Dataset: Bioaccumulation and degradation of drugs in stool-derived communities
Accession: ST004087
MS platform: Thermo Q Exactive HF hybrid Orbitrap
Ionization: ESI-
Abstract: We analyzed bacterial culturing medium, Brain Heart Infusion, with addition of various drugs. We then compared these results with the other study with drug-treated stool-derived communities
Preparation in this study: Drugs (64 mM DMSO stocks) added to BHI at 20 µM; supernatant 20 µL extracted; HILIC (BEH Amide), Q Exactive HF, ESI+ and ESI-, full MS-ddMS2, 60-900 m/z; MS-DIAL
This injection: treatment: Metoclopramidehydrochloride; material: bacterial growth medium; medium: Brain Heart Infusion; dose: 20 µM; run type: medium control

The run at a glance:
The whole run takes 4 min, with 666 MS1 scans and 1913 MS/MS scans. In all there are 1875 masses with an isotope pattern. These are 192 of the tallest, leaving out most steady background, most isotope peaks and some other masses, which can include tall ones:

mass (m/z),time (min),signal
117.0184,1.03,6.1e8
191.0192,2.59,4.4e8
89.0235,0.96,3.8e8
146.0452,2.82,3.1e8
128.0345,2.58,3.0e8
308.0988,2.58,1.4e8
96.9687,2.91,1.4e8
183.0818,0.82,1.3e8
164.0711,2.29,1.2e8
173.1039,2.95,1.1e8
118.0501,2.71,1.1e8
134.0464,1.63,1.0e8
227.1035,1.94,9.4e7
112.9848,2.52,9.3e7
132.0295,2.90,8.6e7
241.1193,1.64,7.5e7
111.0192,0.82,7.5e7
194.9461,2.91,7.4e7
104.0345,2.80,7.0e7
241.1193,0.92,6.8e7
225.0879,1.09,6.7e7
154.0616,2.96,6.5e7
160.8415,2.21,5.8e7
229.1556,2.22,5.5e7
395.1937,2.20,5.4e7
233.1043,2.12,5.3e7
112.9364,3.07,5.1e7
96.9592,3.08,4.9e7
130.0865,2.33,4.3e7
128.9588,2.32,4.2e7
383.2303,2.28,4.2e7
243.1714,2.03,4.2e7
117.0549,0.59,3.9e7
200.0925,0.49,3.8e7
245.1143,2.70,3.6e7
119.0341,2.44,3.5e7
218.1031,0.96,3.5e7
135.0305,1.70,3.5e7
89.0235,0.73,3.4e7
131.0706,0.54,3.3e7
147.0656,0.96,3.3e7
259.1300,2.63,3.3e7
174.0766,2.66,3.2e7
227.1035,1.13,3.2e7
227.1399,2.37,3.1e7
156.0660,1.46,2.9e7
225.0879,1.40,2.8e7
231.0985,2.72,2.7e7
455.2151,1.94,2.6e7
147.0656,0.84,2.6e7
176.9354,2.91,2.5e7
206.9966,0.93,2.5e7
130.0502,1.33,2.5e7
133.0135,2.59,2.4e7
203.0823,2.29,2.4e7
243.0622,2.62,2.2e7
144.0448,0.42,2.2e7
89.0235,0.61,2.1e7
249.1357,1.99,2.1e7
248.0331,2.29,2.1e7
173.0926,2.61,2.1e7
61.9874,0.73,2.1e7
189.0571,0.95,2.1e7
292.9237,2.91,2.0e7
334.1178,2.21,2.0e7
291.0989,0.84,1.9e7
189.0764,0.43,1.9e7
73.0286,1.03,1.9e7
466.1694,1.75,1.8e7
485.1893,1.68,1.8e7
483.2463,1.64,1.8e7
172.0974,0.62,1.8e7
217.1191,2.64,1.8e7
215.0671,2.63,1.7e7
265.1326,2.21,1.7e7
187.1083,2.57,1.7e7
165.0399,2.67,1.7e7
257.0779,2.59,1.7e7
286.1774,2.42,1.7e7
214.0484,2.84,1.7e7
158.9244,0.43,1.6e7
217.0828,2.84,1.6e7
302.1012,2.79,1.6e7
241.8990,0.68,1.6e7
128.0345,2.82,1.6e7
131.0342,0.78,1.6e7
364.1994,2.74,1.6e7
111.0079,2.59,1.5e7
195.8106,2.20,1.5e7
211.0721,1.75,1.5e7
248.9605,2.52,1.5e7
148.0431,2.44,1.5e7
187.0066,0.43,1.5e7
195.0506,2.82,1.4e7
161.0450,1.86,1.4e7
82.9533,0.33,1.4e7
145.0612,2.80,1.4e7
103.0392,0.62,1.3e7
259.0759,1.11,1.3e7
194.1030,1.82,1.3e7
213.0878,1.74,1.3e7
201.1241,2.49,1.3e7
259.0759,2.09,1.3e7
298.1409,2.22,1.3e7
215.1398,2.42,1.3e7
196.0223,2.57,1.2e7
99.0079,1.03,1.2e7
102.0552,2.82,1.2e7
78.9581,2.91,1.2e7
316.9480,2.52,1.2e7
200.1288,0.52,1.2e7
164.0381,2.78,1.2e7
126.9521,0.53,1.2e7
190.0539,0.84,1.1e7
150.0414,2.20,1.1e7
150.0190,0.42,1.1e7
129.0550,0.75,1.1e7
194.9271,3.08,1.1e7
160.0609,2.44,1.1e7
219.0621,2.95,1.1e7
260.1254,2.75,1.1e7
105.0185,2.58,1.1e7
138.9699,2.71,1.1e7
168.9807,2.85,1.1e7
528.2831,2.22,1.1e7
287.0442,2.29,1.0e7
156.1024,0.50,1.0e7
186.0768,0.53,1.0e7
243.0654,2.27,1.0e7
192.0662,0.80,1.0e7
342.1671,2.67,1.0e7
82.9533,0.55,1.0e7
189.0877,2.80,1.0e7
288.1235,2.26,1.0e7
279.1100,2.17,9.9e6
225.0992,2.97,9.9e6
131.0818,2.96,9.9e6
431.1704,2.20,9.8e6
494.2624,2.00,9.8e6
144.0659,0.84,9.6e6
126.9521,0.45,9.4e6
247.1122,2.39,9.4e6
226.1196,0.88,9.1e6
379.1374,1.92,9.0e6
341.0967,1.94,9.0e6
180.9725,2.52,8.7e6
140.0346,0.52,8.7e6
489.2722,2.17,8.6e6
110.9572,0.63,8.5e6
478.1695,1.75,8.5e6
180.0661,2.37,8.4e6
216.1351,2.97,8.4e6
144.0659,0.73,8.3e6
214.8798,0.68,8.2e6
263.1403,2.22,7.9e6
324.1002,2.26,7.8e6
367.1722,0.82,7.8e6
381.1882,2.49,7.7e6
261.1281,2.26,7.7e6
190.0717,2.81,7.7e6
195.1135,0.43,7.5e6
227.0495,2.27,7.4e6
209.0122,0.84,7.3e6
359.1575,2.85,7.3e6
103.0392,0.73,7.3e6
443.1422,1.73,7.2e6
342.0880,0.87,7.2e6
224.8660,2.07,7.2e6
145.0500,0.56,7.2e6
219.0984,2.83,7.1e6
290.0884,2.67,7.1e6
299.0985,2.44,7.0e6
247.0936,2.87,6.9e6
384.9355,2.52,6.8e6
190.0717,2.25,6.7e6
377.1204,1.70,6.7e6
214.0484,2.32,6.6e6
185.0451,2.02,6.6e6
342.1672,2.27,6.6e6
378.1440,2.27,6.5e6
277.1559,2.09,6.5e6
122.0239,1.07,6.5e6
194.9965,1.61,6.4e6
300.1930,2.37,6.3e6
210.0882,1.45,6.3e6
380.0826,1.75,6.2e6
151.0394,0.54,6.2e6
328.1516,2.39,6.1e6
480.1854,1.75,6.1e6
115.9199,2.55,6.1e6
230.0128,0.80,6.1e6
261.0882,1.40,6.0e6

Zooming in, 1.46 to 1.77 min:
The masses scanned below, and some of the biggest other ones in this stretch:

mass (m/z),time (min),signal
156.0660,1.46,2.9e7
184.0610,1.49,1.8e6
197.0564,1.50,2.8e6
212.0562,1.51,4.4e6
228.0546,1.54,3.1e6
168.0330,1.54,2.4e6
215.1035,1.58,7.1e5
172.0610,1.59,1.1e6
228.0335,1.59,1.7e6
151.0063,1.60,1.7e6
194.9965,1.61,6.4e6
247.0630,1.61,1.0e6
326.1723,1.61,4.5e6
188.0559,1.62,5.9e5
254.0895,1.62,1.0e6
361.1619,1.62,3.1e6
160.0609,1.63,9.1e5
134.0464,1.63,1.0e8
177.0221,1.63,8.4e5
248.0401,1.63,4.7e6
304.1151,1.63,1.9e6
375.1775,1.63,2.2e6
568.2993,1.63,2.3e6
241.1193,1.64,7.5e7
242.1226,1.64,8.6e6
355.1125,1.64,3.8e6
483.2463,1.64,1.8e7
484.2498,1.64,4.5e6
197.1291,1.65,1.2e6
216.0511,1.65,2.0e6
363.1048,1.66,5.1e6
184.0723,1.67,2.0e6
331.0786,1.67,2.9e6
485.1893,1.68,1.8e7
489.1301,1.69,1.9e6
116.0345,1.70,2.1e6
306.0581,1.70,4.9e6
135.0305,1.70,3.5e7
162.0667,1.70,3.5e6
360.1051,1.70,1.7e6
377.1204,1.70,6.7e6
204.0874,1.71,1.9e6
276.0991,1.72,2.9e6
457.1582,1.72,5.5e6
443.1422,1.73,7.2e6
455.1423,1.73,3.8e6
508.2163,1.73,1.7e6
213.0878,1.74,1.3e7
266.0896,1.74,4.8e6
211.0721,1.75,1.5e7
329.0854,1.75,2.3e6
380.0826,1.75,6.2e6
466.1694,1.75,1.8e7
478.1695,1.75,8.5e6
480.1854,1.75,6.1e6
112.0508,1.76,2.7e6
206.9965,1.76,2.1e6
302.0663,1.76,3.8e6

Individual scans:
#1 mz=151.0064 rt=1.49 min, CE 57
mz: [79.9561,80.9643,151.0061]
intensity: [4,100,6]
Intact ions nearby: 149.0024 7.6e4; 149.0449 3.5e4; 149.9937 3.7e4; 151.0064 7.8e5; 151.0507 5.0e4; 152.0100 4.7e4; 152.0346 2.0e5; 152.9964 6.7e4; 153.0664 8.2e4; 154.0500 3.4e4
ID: Ion C4H7O4S-, likely [M-H]- of C4H8O4S; structure open.
Ranked candidates for C4H8O4S [M-H]-:
  10% 3-oxobutane-1-sulfonic acid, CC(=O)CCS(=O)(=O)O
  7% C=C(CO)CS(=O)(=O)O (in silico)
  83% something else
Assigned peaks:
  80.9643: HO3S- (loss of C4H6O)
  151.0061: C4H7O4S- (precursor)

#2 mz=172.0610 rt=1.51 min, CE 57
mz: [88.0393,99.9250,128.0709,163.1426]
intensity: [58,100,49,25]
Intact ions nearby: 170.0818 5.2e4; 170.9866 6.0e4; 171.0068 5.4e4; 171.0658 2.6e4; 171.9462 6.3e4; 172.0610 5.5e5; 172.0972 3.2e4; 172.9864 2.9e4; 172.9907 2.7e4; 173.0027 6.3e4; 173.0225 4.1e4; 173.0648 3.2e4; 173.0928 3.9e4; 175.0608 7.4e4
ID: Ion C7H10NO4-, likely [M-H]- of C7H11NO4; structure open. Much of the strong signal is not assigned to this ion.

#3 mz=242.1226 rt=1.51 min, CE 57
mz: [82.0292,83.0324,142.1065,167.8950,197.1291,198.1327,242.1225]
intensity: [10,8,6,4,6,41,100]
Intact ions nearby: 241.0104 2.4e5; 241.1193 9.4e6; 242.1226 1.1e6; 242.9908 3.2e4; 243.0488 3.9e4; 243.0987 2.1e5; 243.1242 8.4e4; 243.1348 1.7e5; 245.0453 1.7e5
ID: Composition C11H17N2O4-; not identified further. The selected precursor is its M+1 isotope peak.

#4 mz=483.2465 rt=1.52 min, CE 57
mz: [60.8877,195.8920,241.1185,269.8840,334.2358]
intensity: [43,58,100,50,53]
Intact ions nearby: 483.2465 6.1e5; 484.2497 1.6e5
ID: Ion formula probably C22H35N4O8-. A better scan would help confirm this.
Assigned peaks:
  241.1185: C11H17N2O4-
  334.2358: C20H32NO3-

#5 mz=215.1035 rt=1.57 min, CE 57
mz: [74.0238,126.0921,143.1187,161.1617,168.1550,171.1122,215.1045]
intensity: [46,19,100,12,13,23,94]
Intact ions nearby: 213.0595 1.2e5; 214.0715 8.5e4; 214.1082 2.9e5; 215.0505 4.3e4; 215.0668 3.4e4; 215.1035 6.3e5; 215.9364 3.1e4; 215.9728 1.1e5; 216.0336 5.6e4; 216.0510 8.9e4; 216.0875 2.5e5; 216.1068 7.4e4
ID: Formula candidates: C9H15N2O4- 0.86. The first would be C9H16N2O4 as [M-H]-. If C9H15N2O4-: assigned ions: 171.1122 C8H15N2O2-, 143.1187 C7H15N2O-, 126.0921 C7H12NO-, 74.0238 C2H4NO2-. Losses from the precursor: CO2 to 171.1122.

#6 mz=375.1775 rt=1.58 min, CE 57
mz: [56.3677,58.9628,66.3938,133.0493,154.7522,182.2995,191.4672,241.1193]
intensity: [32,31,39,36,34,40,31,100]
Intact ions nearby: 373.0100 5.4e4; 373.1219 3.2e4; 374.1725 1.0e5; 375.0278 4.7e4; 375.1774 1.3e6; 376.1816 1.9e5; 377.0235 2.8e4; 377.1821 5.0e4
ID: Ion formula probably C14H32O9P-. Much of the strong signal is not assigned to this ion.

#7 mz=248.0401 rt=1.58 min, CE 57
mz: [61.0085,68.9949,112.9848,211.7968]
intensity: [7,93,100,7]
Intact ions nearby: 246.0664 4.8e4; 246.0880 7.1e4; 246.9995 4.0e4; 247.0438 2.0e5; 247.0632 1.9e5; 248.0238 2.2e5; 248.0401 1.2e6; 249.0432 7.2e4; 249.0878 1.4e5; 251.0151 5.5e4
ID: Tentatively Adenine, Nc1nc[nH]c2ncnc1-2 (C5H5N5, [M+CF3COO]-). This ion alone may not settle the call.
Assigned peaks:
  68.9949: CF3-
  112.9848: C2F3O2-

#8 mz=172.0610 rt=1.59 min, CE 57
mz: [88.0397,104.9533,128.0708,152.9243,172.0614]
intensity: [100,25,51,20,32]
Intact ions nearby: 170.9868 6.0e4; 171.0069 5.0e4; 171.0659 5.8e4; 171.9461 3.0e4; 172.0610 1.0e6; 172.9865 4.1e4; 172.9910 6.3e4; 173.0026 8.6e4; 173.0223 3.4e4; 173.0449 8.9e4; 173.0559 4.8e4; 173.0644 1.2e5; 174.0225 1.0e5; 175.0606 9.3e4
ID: Ion C7H10NO4-, likely [M-H]- of C7H11NO4; structure open. Class: Carboxylic acids and derivatives.
Assigned peaks:
  88.0397: C3H6NO2- (loss of C4H4O2)
  128.0708: C6H10NO2- (loss of CO2)
  172.0614: C7H10NO4- (precursor)

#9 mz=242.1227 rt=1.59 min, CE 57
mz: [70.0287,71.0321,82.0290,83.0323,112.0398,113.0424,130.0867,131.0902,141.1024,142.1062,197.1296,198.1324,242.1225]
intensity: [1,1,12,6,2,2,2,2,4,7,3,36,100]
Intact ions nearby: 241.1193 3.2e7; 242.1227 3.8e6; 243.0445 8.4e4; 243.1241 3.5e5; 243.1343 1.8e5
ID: Ion formula probably C11H17N2O4-. The selected precursor is its M+1 isotope peak.

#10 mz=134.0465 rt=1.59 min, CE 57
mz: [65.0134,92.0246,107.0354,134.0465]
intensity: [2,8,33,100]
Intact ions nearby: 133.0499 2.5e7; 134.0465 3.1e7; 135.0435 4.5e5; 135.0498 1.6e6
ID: Elutes with scan 7, and the two masses fit one molecule, C5H5N5, as [M+CF3COO]- there and [M-H]- here. Tentatively Adenine, Nc1nc[nH]c2ncnc1-2 (C5H5N5, [M-H]-). A better scan would help confirm this.
Ranked candidates for C5H5N5 [M-H]-:
  61% Adenine, Nc1nc[nH]c2ncnc1-2
  39% something else
Assigned peaks:
  65.0134: C3HN2- (loss of C2H3N3)
  92.0246: C4H2N3- (loss of CH2N2)
  107.0354: C4H3N4- (loss of HCN)
  134.0465: C5H4N5- (precursor)

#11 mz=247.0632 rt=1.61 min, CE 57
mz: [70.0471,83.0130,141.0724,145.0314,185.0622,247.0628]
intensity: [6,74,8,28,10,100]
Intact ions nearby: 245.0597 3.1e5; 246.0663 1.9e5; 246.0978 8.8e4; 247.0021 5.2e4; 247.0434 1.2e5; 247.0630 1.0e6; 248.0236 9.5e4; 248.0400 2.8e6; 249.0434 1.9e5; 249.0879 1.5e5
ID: Formula candidates: C10H15O5S- 0.41.

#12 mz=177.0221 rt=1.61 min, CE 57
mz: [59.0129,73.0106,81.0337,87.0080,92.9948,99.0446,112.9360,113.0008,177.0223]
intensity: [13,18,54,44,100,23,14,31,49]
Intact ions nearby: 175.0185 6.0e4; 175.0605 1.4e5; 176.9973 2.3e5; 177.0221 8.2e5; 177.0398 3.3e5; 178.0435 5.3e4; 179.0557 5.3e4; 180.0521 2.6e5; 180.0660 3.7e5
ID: Ion formula probably C6H9O4S-.
Assigned peaks:
  59.0129: C2H3O2-
  73.0106: C3H5S-
  81.0337: C5H5O- (loss of CH4O3S)
  87.0080: C3H3O3- (loss of C3H6OS)
  99.0446: C5H7O2- (loss of CH2O2S)
  177.0223: C6H9O4S- (precursor)

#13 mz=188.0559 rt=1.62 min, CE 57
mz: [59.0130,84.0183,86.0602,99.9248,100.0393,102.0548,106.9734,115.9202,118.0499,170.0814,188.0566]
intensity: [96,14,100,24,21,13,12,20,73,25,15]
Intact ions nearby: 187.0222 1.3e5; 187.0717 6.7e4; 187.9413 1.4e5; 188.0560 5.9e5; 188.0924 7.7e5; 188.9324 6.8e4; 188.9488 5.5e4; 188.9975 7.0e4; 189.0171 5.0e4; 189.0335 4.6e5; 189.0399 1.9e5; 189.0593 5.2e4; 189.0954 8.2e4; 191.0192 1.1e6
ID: Ion formula probably C7H10NO5-. The spectrum may be mixed.
Assigned peaks:
  59.0130: C2H3O2-
  86.0602: C4H8NO-
  100.0393: C4H6NO2- (loss of C3H4O3)
  102.0548: C4H8NO2- (loss of C3H2O3)
  118.0499: C4H8NO3- (loss of C3H2O2)
  188.0566: C7H10NO5- (precursor)

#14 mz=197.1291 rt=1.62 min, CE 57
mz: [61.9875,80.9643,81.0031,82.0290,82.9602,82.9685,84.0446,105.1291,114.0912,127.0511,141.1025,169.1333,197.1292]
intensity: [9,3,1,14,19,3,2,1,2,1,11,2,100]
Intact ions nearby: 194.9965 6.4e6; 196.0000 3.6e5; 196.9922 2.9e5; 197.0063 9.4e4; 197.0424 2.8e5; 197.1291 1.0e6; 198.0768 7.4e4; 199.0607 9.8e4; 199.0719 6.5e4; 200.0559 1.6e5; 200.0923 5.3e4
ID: Composition C10H17N2O2-; not identified further.

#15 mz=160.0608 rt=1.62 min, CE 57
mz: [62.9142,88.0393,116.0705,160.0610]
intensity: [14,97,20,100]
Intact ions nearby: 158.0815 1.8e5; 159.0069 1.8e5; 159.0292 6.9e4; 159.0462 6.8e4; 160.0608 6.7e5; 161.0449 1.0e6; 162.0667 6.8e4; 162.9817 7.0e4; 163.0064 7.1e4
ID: Ion C6H10NO4-, likely [M-H]- of C6H11NO4; structure open.
Ranked candidates for C6H11NO4 [M-H]-:
  37% 3-(2-carboxyethylamino)propanoic acid, O=C(O)CCNCCC(=O)O
  63% something else
Assigned peaks:
  88.0393: C3H6NO2- (loss of C3H4O2)
  116.0705: C5H10NO2- (loss of CO2)
  160.0610: C6H10NO4- (precursor)

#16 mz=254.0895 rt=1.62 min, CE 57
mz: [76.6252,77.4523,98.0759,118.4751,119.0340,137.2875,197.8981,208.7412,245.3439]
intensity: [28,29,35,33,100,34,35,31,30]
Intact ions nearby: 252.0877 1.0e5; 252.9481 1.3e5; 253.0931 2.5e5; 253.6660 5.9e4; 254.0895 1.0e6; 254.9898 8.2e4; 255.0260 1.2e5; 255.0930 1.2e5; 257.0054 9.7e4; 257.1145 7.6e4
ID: Ion formula probably C9H12N5O4-. Much of the strong signal is not assigned to this ion.

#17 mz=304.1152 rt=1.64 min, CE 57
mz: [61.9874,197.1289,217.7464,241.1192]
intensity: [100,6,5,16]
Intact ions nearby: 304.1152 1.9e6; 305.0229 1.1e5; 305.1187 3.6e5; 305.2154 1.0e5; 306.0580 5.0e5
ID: Ion formula probably C11H18N3O7-. Class: Carboxylic acids and derivatives.
Assigned peaks:
  197.1289: C10H17N2O2-

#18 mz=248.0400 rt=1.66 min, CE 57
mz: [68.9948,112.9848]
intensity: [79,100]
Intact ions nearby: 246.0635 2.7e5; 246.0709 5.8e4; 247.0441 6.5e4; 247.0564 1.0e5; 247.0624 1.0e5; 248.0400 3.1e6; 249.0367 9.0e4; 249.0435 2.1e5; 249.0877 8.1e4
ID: [M+CF3COO]- of C5H5N5, probably Adenine, Nc1nc[nH]c2ncnc1-2. This ion alone may not settle the call.
Assigned peaks:
  68.9948: CF3-
  112.9848: C2F3O2-

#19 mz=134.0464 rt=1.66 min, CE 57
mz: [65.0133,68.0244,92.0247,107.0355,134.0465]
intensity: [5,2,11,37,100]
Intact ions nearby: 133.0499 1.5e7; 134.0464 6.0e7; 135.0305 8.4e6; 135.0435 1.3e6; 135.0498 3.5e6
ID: Appears at about the same time as scan 18, and the two masses fit one molecule, C5H5N5, as [M+CF3COO]- there and [M-H]- here. Tentatively Adenine, Nc1nc[nH]c2ncnc1-2 (C5H5N5, [M-H]-). A better scan would help confirm this.
Ranked candidates for C5H5N5 [M-H]-:
  61% Adenine, Nc1nc[nH]c2ncnc1-2
  39% something else
Assigned peaks:
  65.0133: C3HN2- (loss of C2H3N3)
  92.0247: C4H2N3- (loss of CH2N2)
  107.0355: C4H3N4- (loss of HCN)
  134.0465: C5H4N5- (precursor)

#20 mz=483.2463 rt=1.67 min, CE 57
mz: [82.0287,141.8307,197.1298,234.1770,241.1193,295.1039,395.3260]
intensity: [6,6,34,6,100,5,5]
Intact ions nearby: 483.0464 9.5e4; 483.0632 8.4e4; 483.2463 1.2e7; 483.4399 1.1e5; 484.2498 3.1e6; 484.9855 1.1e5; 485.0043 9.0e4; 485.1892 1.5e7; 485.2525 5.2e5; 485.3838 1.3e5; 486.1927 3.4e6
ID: Ion formula probably C22H35N4O8-.
Assigned peaks:
  82.0287: C4H4NO-
  197.1298: C10H17N2O2-
  241.1193: C11H17N2O4-
  295.1039: C12H15N4O5-

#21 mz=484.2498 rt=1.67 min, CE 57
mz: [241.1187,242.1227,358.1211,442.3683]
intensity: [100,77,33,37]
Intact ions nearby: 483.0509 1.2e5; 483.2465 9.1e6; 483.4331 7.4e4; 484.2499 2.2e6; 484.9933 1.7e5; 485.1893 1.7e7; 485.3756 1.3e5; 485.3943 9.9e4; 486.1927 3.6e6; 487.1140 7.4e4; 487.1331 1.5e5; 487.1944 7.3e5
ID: Ion formula probably C22H35N4O8-. The selected precursor is its M+1 isotope peak.

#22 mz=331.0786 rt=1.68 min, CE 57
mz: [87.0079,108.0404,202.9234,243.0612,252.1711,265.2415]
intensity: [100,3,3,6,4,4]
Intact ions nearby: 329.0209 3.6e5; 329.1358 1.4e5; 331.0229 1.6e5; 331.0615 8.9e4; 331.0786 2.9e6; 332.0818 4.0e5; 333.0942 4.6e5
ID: Formula candidates: C10H20O10P- 0.57; C12H15N2O9- 0.35. The first would be C10H21O10P as [M-H]-. If C10H20O10P-: assigned ions: 243.0612 C7H16O7P-, 87.0079 C3H3O3-.

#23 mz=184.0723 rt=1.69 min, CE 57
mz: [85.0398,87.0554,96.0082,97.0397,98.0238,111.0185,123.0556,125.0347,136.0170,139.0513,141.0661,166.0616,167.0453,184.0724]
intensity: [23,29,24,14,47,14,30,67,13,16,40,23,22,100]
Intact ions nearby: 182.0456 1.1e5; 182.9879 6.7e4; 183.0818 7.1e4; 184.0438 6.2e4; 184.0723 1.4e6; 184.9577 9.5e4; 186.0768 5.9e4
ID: Tentatively 2-(5-methyl-3,6-dioxopiperazin-2-yl)acetamide, CC1NC(=O)C(CC(N)=O)NC1=O or a related isomer (C7H11N3O3, [M-H]-). Class: Carboxylic acids and derivatives.
Assigned peaks:
  85.0398: C3H5N2O- (loss of C4H5NO2)
  87.0554: C3H7N2O- (loss of C4H3NO2)
  96.0082: C4H2NO2- (loss of C3H8N2O)
  97.0397: C4H5N2O- (loss of C3H5NO2)
  98.0238: C4H4NO2- (loss of C3H6N2O)
  111.0185: C4H3N2O2- (loss of C3H7NO)
  123.0556: C6H7N2O- (loss of CH3NO2)
  125.0347: C5H5N2O2- (loss of C2H5NO)
  139.0513: C6H7N2O2- (loss of CH3NO)
  141.0661: C6H9N2O2- (loss of HNCO)
  166.0616: C7H8N3O2- (loss of H2O)
  167.0453: C7H7N2O3- (loss of NH3)
  184.0724: C7H10N3O3- (precursor)

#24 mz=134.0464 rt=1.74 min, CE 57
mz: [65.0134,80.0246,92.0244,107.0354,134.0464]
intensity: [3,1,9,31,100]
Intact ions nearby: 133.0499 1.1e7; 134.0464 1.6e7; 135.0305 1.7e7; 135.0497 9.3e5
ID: Elutes with scan 18, and the two masses fit one molecule, C5H5N5, as [M+CF3COO]- there and [M-H]- here. Tentatively Adenine, Nc1nc[nH]c2ncnc1-2 (C5H5N5, [M-H]-). A better scan would help confirm this.
Ranked candidates for C5H5N5 [M-H]-:
  61% Adenine, Nc1nc[nH]c2ncnc1-2
  39% something else
Assigned peaks:
  65.0134: C3HN2- (loss of C2H3N3)
  92.0244: C4H2N3- (loss of CH2N2)
  107.0354: C4H3N4- (loss of HCN)
  134.0464: C5H4N5- (precursor)

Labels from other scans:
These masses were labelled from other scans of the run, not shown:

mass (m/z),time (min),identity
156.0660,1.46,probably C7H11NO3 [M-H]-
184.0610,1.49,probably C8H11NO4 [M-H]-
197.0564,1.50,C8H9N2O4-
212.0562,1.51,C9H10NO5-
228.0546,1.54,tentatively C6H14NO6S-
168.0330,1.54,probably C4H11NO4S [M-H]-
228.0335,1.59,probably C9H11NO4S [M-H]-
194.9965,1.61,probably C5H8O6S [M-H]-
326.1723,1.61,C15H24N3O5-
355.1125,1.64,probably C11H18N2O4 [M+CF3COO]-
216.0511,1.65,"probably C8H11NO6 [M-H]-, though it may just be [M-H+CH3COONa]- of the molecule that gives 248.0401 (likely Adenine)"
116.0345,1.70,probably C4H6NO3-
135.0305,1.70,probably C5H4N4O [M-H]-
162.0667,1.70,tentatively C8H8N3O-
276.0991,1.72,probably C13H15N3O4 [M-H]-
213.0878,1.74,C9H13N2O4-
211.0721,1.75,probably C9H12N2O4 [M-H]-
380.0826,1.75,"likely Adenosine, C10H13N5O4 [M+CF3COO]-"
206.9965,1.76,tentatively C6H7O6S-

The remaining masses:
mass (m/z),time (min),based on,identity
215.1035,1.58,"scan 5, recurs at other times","unknown (perhaps background, or a peak's tail)"
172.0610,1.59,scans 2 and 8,probably C7H11NO4 [M-H]- (the spectrum may be mixed)
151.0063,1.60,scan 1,probably C4H8O4S [M-H]-
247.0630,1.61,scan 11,unknown
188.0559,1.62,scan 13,tentatively C7H10NO5- (the spectrum may be mixed)
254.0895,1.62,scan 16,tentatively C9H12N5O4- (the spectrum may be mixed)
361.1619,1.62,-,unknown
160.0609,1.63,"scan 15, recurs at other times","probably C6H11NO4 [M-H]- (perhaps background, or a peak's tail)"
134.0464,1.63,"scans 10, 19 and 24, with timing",probably [M-H]- of the molecule that gives 248.0401 (likely Adenine)
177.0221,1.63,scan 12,tentatively C6H9O4S-
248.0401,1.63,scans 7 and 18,"likely Adenine, C5H5N5 [M+CF3COO]-"
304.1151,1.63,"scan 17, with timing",probably [M+NO3]- of the molecule that gives 355.1125 (C11H18N2O4)
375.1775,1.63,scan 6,tentatively C14H32O9P- (the spectrum may be mixed)
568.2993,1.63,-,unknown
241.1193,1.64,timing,probably [M-H]- of the molecule that gives 355.1125 (C11H18N2O4)
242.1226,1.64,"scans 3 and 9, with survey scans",probably an isotope peak of 241.1193
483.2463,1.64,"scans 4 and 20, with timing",probably [2M-H]- of the molecule that gives 355.1125 (C11H18N2O4)
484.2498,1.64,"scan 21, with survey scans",probably an isotope peak of 483.2463
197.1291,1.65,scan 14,probably C10H17N2O2-
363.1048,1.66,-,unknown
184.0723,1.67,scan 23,"tentatively 2-(5-methyl-3,6-dioxopiperazin-2-yl)acetamide or an isomer, C7H11N3O3 [M-H]-"
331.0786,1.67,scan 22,unknown
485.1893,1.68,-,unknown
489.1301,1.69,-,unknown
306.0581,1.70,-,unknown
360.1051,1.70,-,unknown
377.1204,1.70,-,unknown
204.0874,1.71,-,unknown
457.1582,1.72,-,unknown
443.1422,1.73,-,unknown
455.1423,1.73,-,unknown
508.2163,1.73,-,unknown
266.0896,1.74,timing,probably [M-H]- of the molecule that gives 380.0826 (likely Adenosine)
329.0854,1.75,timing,probably [M+NO3]- of the molecule that gives 380.0826 (likely Adenosine)
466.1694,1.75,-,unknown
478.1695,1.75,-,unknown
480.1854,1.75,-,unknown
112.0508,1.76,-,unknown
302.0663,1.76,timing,probably [M+Cl]- of the molecule that gives 380.0826 (likely Adenosine)

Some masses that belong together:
- At 1.63 min, 2 masses probably come from one molecule, likely Adenine (C5H5N5): 248.0401 [M+CF3COO]- and 134.0464 [M-H]-.
- At 1.64 min, 4 masses probably come from one molecule, C11H18N2O4: 355.1125 [M+CF3COO]-, 241.1193 [M-H]-, 304.1151 [M+NO3]- and 483.2463 [2M-H]-.
- At 1.75 min, 4 masses probably come from one molecule, likely Adenosine (C10H13N5O4): 380.0826 [M+CF3COO]-, 266.0896 [M-H]-, 302.0663 [M+Cl]- and 329.0854 [M+NO3]-.